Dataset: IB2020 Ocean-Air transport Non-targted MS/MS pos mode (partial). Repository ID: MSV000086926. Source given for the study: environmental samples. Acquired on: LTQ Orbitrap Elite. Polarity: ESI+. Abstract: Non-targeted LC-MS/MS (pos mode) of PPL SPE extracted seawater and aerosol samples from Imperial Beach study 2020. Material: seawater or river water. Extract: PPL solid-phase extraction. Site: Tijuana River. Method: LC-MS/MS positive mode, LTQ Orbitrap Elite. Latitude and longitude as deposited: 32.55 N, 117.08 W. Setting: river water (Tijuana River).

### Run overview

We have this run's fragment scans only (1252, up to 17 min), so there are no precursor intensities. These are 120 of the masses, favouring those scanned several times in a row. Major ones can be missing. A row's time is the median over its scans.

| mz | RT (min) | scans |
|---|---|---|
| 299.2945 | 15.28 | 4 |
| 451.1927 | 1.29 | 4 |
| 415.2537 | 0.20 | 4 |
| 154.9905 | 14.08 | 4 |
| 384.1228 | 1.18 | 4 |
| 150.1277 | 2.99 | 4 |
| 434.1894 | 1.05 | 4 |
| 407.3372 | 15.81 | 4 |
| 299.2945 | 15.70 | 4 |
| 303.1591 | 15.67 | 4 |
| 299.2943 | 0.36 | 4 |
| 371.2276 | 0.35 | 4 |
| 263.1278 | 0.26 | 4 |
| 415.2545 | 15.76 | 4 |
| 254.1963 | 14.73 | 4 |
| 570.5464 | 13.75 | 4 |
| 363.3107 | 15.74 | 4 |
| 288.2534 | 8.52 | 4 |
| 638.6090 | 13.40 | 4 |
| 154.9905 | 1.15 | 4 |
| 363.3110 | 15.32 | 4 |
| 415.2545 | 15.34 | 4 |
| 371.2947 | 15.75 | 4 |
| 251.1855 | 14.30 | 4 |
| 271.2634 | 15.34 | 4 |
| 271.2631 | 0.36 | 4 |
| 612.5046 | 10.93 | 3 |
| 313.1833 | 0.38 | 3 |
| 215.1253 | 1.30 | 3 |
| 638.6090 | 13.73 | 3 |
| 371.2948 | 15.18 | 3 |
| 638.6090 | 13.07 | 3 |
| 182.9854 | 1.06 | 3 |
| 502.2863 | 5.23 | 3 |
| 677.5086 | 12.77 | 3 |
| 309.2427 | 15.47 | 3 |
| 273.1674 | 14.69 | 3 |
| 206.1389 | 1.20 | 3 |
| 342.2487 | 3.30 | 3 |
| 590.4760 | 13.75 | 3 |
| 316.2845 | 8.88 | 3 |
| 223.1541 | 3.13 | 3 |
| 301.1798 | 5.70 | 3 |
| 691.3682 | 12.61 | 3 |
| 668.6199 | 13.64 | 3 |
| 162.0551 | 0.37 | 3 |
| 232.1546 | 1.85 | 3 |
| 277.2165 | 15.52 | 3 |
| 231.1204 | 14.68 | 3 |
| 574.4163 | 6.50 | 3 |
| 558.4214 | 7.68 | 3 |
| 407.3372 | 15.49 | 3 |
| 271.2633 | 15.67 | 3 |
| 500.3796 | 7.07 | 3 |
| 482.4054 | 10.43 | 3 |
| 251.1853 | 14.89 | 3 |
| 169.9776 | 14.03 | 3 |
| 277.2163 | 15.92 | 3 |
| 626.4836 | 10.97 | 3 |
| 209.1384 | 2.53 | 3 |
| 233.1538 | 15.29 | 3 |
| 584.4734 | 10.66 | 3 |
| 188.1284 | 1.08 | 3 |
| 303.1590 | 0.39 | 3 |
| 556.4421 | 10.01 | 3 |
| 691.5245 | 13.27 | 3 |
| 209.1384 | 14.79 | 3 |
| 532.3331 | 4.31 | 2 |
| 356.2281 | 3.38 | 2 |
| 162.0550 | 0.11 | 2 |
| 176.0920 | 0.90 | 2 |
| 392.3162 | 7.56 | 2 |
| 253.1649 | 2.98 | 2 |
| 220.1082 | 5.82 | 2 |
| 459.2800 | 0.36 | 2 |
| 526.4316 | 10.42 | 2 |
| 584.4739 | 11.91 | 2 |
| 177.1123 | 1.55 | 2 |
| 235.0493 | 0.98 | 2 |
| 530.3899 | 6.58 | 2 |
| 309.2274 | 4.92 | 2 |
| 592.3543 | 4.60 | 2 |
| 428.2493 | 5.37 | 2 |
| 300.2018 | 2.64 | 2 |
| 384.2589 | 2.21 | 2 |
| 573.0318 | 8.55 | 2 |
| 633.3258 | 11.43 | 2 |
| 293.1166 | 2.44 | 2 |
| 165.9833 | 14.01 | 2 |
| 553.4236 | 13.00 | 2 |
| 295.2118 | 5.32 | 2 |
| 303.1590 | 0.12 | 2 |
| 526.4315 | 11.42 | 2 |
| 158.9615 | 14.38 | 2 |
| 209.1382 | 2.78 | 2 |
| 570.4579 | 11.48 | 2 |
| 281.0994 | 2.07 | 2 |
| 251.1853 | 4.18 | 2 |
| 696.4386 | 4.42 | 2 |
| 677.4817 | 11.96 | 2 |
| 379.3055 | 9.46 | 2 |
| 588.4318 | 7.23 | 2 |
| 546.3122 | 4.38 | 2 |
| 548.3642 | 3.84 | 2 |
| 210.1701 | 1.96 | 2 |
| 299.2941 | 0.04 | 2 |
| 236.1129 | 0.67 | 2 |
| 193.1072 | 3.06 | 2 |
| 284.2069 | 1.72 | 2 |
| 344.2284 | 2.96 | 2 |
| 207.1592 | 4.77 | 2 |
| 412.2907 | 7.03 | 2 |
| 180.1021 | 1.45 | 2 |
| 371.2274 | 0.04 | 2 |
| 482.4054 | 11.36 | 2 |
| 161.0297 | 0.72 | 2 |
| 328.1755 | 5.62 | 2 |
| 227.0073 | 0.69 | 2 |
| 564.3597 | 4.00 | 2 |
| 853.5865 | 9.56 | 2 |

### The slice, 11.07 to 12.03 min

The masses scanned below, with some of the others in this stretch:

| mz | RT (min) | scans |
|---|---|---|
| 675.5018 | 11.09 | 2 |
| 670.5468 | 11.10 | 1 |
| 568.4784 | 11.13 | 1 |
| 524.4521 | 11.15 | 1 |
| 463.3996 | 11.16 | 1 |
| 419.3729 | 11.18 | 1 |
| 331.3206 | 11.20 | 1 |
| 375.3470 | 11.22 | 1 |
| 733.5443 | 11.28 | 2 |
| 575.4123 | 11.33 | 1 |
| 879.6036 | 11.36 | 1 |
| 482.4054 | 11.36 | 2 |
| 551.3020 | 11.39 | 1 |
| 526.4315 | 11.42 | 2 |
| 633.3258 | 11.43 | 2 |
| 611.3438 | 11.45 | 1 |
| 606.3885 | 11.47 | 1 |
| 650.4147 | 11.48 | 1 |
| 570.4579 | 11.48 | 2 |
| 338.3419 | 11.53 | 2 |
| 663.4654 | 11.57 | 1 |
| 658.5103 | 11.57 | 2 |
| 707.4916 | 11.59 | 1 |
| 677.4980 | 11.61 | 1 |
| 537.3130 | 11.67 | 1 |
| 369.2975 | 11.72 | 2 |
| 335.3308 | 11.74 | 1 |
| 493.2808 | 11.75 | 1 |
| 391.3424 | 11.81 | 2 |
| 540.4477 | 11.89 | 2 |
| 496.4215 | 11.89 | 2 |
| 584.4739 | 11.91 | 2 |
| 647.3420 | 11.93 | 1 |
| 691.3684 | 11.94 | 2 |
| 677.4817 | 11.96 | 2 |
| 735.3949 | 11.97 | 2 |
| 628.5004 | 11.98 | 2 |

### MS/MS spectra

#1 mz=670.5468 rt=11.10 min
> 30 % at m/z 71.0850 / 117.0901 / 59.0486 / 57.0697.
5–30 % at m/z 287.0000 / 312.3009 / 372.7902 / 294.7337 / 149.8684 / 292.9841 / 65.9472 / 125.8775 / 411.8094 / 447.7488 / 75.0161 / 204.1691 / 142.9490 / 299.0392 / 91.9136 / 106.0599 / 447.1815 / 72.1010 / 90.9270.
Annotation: Likely formula C35H72O10 ([M+NH4]+, ion C35H76NO10+). Confidence 0.92. Class: Organooxygen compounds. A better scan would help confirm this.
Fragment ions: 57.0697 C4H9+ | 59.0486 C3H7O+ | 71.0850 C5H11+ | 117.0901 C6H13O2+
Structure candidates for C35H72O10 [M+NH4]+, most likely first: CCCCCCCCCCCCOCC(C)OCC(C)OCC(C)OCC(C)OCC(C)OCCOCCOCCOCCO 0.44 | none of these 0.56

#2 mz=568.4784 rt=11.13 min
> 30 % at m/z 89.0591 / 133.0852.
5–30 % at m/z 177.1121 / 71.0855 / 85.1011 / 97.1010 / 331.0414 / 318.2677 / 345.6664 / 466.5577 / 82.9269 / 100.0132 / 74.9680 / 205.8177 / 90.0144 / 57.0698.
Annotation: [M+NH4]+ of C30H62O8; a weak lead is CCCCCCCCCCCCCCCCOCCOCCOCCOCCOCCOCCOCCO or something close to it. Confidence 0.63.
Fragment ions: 57.0698 C4H9+ | 71.0855 C5H11+ | 85.1011 C6H13+ | 97.1010 C7H13+

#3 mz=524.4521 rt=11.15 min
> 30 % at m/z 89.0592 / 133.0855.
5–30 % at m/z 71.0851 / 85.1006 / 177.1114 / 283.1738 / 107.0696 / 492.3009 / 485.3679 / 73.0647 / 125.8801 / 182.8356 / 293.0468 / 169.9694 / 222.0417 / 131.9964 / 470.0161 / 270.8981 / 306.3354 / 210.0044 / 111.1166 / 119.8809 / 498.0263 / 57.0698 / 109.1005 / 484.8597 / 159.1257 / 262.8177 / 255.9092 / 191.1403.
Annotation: Likely formula C28H58O7 ([M+NH4]+, ion C28H62NO7+). Confidence 0.75.
Fragment ions: 57.0698 C4H9+ | 71.0851 C5H11+ | 73.0647 C4H9O+ | 85.1006 C6H13+ | 107.0696 C4H11O3+ | 109.1005 C8H13+ | 111.1166 C8H15+ | 283.1738 C12H27O7+
Structure candidates for C28H58O7 [M+NH4]+, most likely first: CCCCCCCCCCCCCCCCOCCOCCOCCOCCOCCOCCO 0.38 | CCCCCCCCOCCOCCOCCOCCOCCOCCOCCCCCCCC 0.05 | none of these 0.57

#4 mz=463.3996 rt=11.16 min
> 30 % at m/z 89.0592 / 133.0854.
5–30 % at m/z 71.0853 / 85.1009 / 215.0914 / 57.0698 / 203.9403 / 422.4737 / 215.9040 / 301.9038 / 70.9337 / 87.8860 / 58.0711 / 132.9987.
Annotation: [M+H]+ of C26H54O6; a weak lead is 2-[2-[2-[2-(2-hexadecoxyethoxy)ethoxy]ethoxy]ethoxy]ethanol, CCCCCCCCCCCCCCCCOCCOCCOCCOCCOCCO or something close to it. Confidence 0.51. Class: Organooxygen compounds.
Fragment ions: 57.0698 C4H9+ | 71.0853 C5H11+ | 85.1009 C6H13+
Structure candidates for C26H54O6 [M+H]+, most likely first: 2-[2-[2-[2-(2-hexadecoxyethoxy)ethoxy]ethoxy]ethoxy]ethanol, CCCCCCCCCCCCCCCCOCCOCCOCCOCCOCCO 0.38 | none of these 0.62

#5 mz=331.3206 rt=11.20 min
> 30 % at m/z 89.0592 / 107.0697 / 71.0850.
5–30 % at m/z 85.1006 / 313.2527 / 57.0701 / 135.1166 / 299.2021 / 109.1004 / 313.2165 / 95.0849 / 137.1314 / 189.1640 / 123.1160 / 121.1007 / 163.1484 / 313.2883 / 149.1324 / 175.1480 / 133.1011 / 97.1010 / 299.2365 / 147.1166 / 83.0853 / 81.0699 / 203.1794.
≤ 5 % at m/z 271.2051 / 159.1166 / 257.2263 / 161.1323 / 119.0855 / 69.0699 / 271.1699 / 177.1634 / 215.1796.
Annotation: Likely formula C20H42O3 ([M+H]+, ion C20H43O3+). Confidence 0.84.
Fragment ions: 57.0701 C4H9+ | 69.0699 C5H9+ | 71.0850 C5H11+ | 81.0699 C6H9+ | 83.0853 C6H11+ | 85.1006 C6H13+ | 95.0849 C7H11+ | 97.1010 C7H13+ | 107.0697 C4H11O3+ | 109.1004 C8H13+ | 121.1007 C9H13+ | 123.1160 C9H15+ | 135.1166 C10H15+ | 137.1314 C10H17+ | 149.1324 C11H17+ | 163.1484 C12H19+ | 177.1634 C13H21+
Structure candidates for C20H42O3 [M+H]+, most likely first: 1-O-hexadecyl-2-O-methyl-glycerol, CCCCCCCCCCCCCCCCOCC(CO)OC 0.06 | 2-(2-hexadecoxyethoxy)ethanol, CCCCCCCCCCCCCCCCOCCOCCO 0.05 | 1-hexadecoxy-3-methoxypropan-2-ol, CCCCCCCCCCCCCCCCOCC(O)COC 0.04 | none of these 0.85

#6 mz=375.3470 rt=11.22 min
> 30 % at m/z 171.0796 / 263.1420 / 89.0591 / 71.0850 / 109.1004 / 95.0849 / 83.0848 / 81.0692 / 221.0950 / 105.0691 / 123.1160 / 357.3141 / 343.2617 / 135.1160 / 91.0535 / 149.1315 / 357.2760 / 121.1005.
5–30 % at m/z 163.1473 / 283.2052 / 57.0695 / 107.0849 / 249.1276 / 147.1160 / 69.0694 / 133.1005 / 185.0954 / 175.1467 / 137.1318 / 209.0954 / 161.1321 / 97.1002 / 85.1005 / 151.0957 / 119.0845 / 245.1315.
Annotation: Likely formula C22H46O4 ([M+H]+, ion C22H47O4+). A better scan would help confirm this. Confidence 0.86.
Fragment ions: 57.0695 C4H9+ | 69.0694 C5H9+ | 71.0850 C5H11+ | 81.0692 C6H9+ | 83.0848 C6H11+ | 85.1005 C6H13+ | 91.0535 C7H7+ | 95.0849 C7H11+ | 97.1002 C7H13+ | 105.0691 C8H9+ | 107.0849 C8H11+ | 109.1004 C8H13+ | 119.0845 C9H11+ | 121.1005 C9H13+ | 123.1160 C9H15+ | 135.1160 C10H15+ | 137.1318 C10H17+ | 147.1160 C11H15+ | 149.1315 C11H17+ | 151.0957 C6H15O4+ | 161.1321 C12H17+ | 163.1473 C12H19+ | 175.1467 C13H19+
Structure candidates for C22H46O4 [M+H]+, most likely first: 2-[2-(2-hexadecoxyethoxy)ethoxy]ethanol, CCCCCCCCCCCCCCCCOCCOCCOCCO 0.37 | none of these 0.63

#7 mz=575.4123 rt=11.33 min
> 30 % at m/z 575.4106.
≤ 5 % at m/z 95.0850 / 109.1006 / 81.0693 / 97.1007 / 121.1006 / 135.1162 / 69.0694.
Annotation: Likely formula C29H60O9 ([M+Na]+, ion C29H60NaO9+). Another ion of the same compound would help confirm this. Confidence 0.80.
Fragment ions: 69.0694 C5H9+ | 81.0693 C6H9+ | 95.0850 C7H11+ | 97.1007 C7H13+ | 109.1006 C8H13+ | 121.1006 C9H13+ | 135.1162 C10H15+ | 575.4106 C29H60NaO9+ precursor

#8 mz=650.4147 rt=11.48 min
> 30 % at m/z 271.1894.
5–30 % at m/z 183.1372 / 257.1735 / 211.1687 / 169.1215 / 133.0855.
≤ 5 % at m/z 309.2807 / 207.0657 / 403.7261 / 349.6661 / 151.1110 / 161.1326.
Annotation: Small ions: 169.1215 C10H17O2+.

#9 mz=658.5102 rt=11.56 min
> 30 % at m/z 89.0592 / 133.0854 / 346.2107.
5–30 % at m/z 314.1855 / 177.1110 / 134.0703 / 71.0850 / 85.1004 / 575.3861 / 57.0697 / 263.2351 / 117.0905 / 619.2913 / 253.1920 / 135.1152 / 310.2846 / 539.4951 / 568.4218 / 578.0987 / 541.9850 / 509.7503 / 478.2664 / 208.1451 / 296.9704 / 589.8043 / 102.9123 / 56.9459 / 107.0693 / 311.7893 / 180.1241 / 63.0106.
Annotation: Likely formula C33H68O11 ([M+NH4]+, ion C33H72NO11+). Confidence 0.84.
Fragment ions: 57.0697 C4H9+ | 71.0850 C5H11+ | 85.1004 C6H13+ | 89.0592 C4H9O2+ | 107.0693 C4H11O3+ | 117.0905 C6H13O2+ | 135.1152 C10H15+ | 177.1110 C8H17O4+ | 263.2351 C18H31O+ | 314.1855 C20H26O3+•
Structure candidates for C33H68O11 [M+NH4]+, most likely first: C13-Alcohol-10-ethoxylate, CCCCCCCCCCCCCOCCOCCOCCOCCOCCOCCOCCOCCOCCOCCO 0.38 | CCCCCCCOCCOCCOCCOCCOCCOCCOCCOCCOCCOCCOCCCCCC 0.03 | none of these 0.59

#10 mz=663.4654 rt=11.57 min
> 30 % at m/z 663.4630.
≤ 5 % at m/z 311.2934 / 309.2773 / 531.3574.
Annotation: Comes out with scan 9, and the two masses fit one molecule, C33H68O11, as [M+NH4]+ there and [M+Na]+ here. That would make the ion C33H68NaO11+.
Fragment ions: 309.2773 C20H37O2+ | 311.2934 C20H39O2+ | 663.4630 C33H68NaO11+ precursor

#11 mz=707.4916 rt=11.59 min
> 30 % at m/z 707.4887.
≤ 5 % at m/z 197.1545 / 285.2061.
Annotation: Tentative composition C35H72NaO12+. Another ion of the same compound would help confirm this.

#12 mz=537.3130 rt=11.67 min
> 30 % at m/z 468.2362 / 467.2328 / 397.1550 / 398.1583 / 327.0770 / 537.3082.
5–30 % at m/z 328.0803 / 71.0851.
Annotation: Tentative composition C33H46O4P+. Confidence 0.82.
Fragment ions: 71.0851 C5H11+ | 327.0770 C18H16O4P+ | 397.1550 C23H26O4P+ | 467.2328 C28H36O4P+ | 537.3082 C33H46O4P+ precursor

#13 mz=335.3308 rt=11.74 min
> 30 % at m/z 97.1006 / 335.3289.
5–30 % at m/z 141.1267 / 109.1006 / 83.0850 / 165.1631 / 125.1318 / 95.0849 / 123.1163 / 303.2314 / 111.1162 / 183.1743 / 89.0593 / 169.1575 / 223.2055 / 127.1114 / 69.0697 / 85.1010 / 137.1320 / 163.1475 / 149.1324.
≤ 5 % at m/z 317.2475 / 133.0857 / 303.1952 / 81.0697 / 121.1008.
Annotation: Ion formula C23H43O+; adduct and structure open. Confidence 0.91.
Fragment ions: 69.0697 C5H9+ | 81.0697 C6H9+ | 83.0850 C6H11+ | 85.1010 C6H13+ | 95.0849 C7H11+ | 97.1006 C7H13+ | 109.1006 C8H13+ | 111.1162 C8H15+ | 121.1008 C9H13+ | 123.1163 C9H15+ | 125.1318 C9H17+ | 127.1114 C8H15O+ | 137.1320 C10H17+ | 141.1267 C9H17O+ | 149.1324 C11H17+ | 163.1475 C12H19+ | 165.1631 C12H21+ | 169.1575 C11H21O+ | 183.1743 C12H23O+ | 223.2055 C15H27O+ | 335.3289 C23H43O+ precursor

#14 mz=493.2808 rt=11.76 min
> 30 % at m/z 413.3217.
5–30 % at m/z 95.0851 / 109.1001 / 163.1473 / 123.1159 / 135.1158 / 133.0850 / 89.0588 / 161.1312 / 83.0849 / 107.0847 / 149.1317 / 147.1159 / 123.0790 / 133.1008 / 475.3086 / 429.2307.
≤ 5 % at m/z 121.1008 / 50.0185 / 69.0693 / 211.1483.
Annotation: Likely formula C22H46O8S ([M+Na]+, ion C22H46NaO8S+). A better scan would help confirm this. Confidence 0.82.
Fragment ions: 69.0693 C5H9+ | 83.0849 C6H11+ | 89.0588 C4H9O2+ | 95.0851 C7H11+ | 107.0847 C8H11+ | 109.1001 C8H13+ | 121.1008 C9H13+ | 123.0790 C8H11O+ | 123.1159 C9H15+ | 135.1158 C10H15+ | 147.1159 C11H15+ | 149.1317 C11H17+ | 161.1312 C12H17+ | 163.1473 C12H19+ | 211.1483 C11H24NaS+ | 413.3217 C22H46NaO5+

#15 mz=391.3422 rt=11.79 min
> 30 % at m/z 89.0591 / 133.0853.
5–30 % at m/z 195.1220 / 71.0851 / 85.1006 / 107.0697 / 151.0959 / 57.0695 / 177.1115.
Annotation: [M+H]+ of C22H46O5; a weak lead is 2-[2-[2-(2-tetradecoxyethoxy)ethoxy]ethoxy]ethanol, CCCCCCCCCCCCCCOCCOCCOCCOCCO or something close to it. Confidence 0.65.
Fragment ions: 57.0695 C4H9+ | 71.0851 C5H11+ | 85.1006 C6H13+ | 107.0697 C4H11O3+ | 151.0959 C6H15O4+ | 195.1220 C8H19O5+

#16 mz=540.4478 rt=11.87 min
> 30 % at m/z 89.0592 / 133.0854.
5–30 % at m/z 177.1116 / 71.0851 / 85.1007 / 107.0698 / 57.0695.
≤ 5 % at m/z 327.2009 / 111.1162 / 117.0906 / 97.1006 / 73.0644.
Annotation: [M+NH4]+ of C28H58O8; a weak lead is CCCCCCCCCCCCCCOCCOCCOCCOCCOCCOCCOCCO or something close to it. Confidence 0.52.
Fragment ions: 57.0695 C4H9+ | 71.0851 C5H11+ | 73.0644 C4H9O+ | 85.1007 C6H13+ | 97.1006 C7H13+ | 107.0698 C4H11O3+ | 111.1162 C8H15+ | 117.0906 C6H13O2+ | 327.2009 C14H31O8+
Structure candidates for C28H58O8 [M+NH4]+, most likely first: CCCCCCCCCCCCCCOCCOCCOCCOCCOCCOCCOCCO 0.33 | none of these 0.67

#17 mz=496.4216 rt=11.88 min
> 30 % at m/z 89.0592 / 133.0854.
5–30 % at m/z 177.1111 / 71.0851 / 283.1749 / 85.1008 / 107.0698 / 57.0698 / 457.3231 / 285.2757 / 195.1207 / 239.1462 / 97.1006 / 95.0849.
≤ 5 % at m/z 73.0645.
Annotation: [M+NH4]+ of C26H54O7; a weak lead is 3,6,9,12,15,18-Hexaoxadotriacontan-1-ol, CCCCCCCCCCCCCCOCCOCCOCCOCCOCCOCCO or something close to it. Confidence 0.52.
Fragment ions: 57.0698 C4H9+ | 71.0851 C5H11+ | 73.0645 C4H9O+ | 85.1008 C6H13+ | 95.0849 C7H11+ | 97.1006 C7H13+ | 107.0698 C4H11O3+
Structure candidates for C26H54O7 [M+NH4]+, most likely first: 3,6,9,12,15,18-Hexaoxadotriacontan-1-ol, CCCCCCCCCCCCCCOCCOCCOCCOCCOCCOCCO 0.36 | none of these 0.64

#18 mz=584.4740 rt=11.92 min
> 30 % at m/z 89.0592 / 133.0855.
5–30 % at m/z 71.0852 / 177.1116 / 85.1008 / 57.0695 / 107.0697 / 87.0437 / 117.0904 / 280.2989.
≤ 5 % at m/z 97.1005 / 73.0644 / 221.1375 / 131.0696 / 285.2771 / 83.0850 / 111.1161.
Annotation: [M+NH4]+ of C30H62O9; a weak lead is CCCCCCCCCCCCCCOCCOCCOCCOCCOCCOCCOCCOCCO or something close to it. Confidence 0.53.
Fragment ions: 57.0695 C4H9+ | 71.0852 C5H11+ | 73.0644 C4H9O+ | 83.0850 C6H11+ | 85.1008 C6H13+ | 87.0437 C4H7O2+ | 89.0592 C4H9O2+ | 97.1005 C7H13+ | 107.0697 C4H11O3+ | 111.1161 C8H15+ | 117.0904 C6H13O2+ | 131.0696 C6H11O3+ | 177.1116 C8H17O4+ | 221.1375 C10H21O5+ | 280.2989 C19H38N+ | 285.2771 C18H37O2+
Structure candidates for C30H62O9 [M+NH4]+, most likely first: CCCCCCCCCCCCCCOCCOCCOCCOCCOCCOCCOCCOCCO 0.35 | none of these 0.65

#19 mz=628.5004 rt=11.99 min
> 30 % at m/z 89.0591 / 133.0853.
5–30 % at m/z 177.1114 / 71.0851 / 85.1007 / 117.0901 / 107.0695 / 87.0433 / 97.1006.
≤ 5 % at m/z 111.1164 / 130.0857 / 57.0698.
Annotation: Likely formula C32H66O10 ([M+NH4]+, ion C32H70NO10+). Confidence 0.96.
Fragment ions: 57.0698 C4H9+ | 71.0851 C5H11+ | 85.1007 C6H13+ | 87.0433 C4H7O2+ | 89.0591 C4H9O2+ | 97.1006 C7H13+ | 107.0695 C4H11O3+ | 111.1164 C8H15+ | 117.0901 C6H13O2+ | 177.1114 C8H17O4+

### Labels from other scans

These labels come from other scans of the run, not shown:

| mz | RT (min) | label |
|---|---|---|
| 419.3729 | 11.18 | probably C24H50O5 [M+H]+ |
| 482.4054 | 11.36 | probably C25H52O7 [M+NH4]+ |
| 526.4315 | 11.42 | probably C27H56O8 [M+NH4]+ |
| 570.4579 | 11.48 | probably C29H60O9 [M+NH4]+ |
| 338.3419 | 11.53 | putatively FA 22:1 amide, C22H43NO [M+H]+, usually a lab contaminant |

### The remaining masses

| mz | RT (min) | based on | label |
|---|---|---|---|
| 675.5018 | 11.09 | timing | probably [M+Na]+ of the molecule that gives 670.5468 (C35H72O10) |
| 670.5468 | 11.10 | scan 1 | probably C35H72O10 [M+NH4]+ |
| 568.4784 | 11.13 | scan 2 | tentatively CCCCCCCCCCCCCCCCOCCOCCOCCOCCOCCOCCOCCO or an isomer, C30H62O8 [M+NH4]+, usually a lab contaminant |
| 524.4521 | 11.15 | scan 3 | probably C28H58O7 [M+NH4]+ |
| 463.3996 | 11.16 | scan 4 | tentatively 2-[2-[2-[2-(2-hexadecoxyethoxy)ethoxy]ethoxy]ethoxy]ethanol or an isomer, C26H54O6 [M+H]+, usually a lab contaminant |
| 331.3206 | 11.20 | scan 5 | probably C20H42O3 [M+H]+ |
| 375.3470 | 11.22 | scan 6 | probably C22H46O4 [M+H]+ |
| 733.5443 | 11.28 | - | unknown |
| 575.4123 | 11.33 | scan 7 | probably C29H60O9 [M+Na]+ |
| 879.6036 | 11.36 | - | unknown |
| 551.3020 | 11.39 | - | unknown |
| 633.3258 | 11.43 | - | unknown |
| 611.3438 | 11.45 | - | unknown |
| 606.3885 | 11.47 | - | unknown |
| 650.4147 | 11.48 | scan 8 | unknown |
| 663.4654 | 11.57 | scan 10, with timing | probably [M+Na]+ of the molecule that gives 658.5103 (C33H68O11) |
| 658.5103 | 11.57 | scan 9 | probably C33H68O11 [M+NH4]+ |
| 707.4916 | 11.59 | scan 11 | tentatively C35H72NaO12+ |
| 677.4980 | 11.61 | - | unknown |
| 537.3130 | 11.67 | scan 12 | tentatively C33H46O4P+ |
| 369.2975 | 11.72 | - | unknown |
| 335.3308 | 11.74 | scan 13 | C23H43O+ |
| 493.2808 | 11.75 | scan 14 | probably C22H46O8S [M+Na]+ |
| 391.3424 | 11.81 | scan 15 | tentatively 2-[2-[2-(2-tetradecoxyethoxy)ethoxy]ethoxy]ethanol or an isomer, C22H46O5 [M+H]+, usually a lab contaminant |
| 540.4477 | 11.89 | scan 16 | tentatively CCCCCCCCCCCCCCOCCOCCOCCOCCOCCOCCOCCO or an isomer, C28H58O8 [M+NH4]+, usually a lab contaminant |
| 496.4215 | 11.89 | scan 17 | tentatively 3,6,9,12,15,18-Hexaoxadotriacontan-1-ol or an isomer, C26H54O7 [M+NH4]+, usually a lab contaminant |
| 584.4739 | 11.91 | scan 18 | tentatively CCCCCCCCCCCCCCOCCOCCOCCOCCOCCOCCOCCOCCO or an isomer, C30H62O9 [M+NH4]+, usually a lab contaminant |
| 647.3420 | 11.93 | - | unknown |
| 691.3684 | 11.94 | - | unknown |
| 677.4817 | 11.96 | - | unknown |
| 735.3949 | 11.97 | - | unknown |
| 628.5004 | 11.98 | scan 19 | probably C32H66O10 [M+NH4]+ |

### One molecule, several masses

- At 11.10 min, 2 masses probably come from one molecule, C35H72O10: 670.5468 [M+NH4]+ and 675.5018 [M+Na]+.
- At 11.57 min, 2 masses probably come from one molecule, C33H68O11: 658.5103 [M+NH4]+ and 663.4654 [M+Na]+.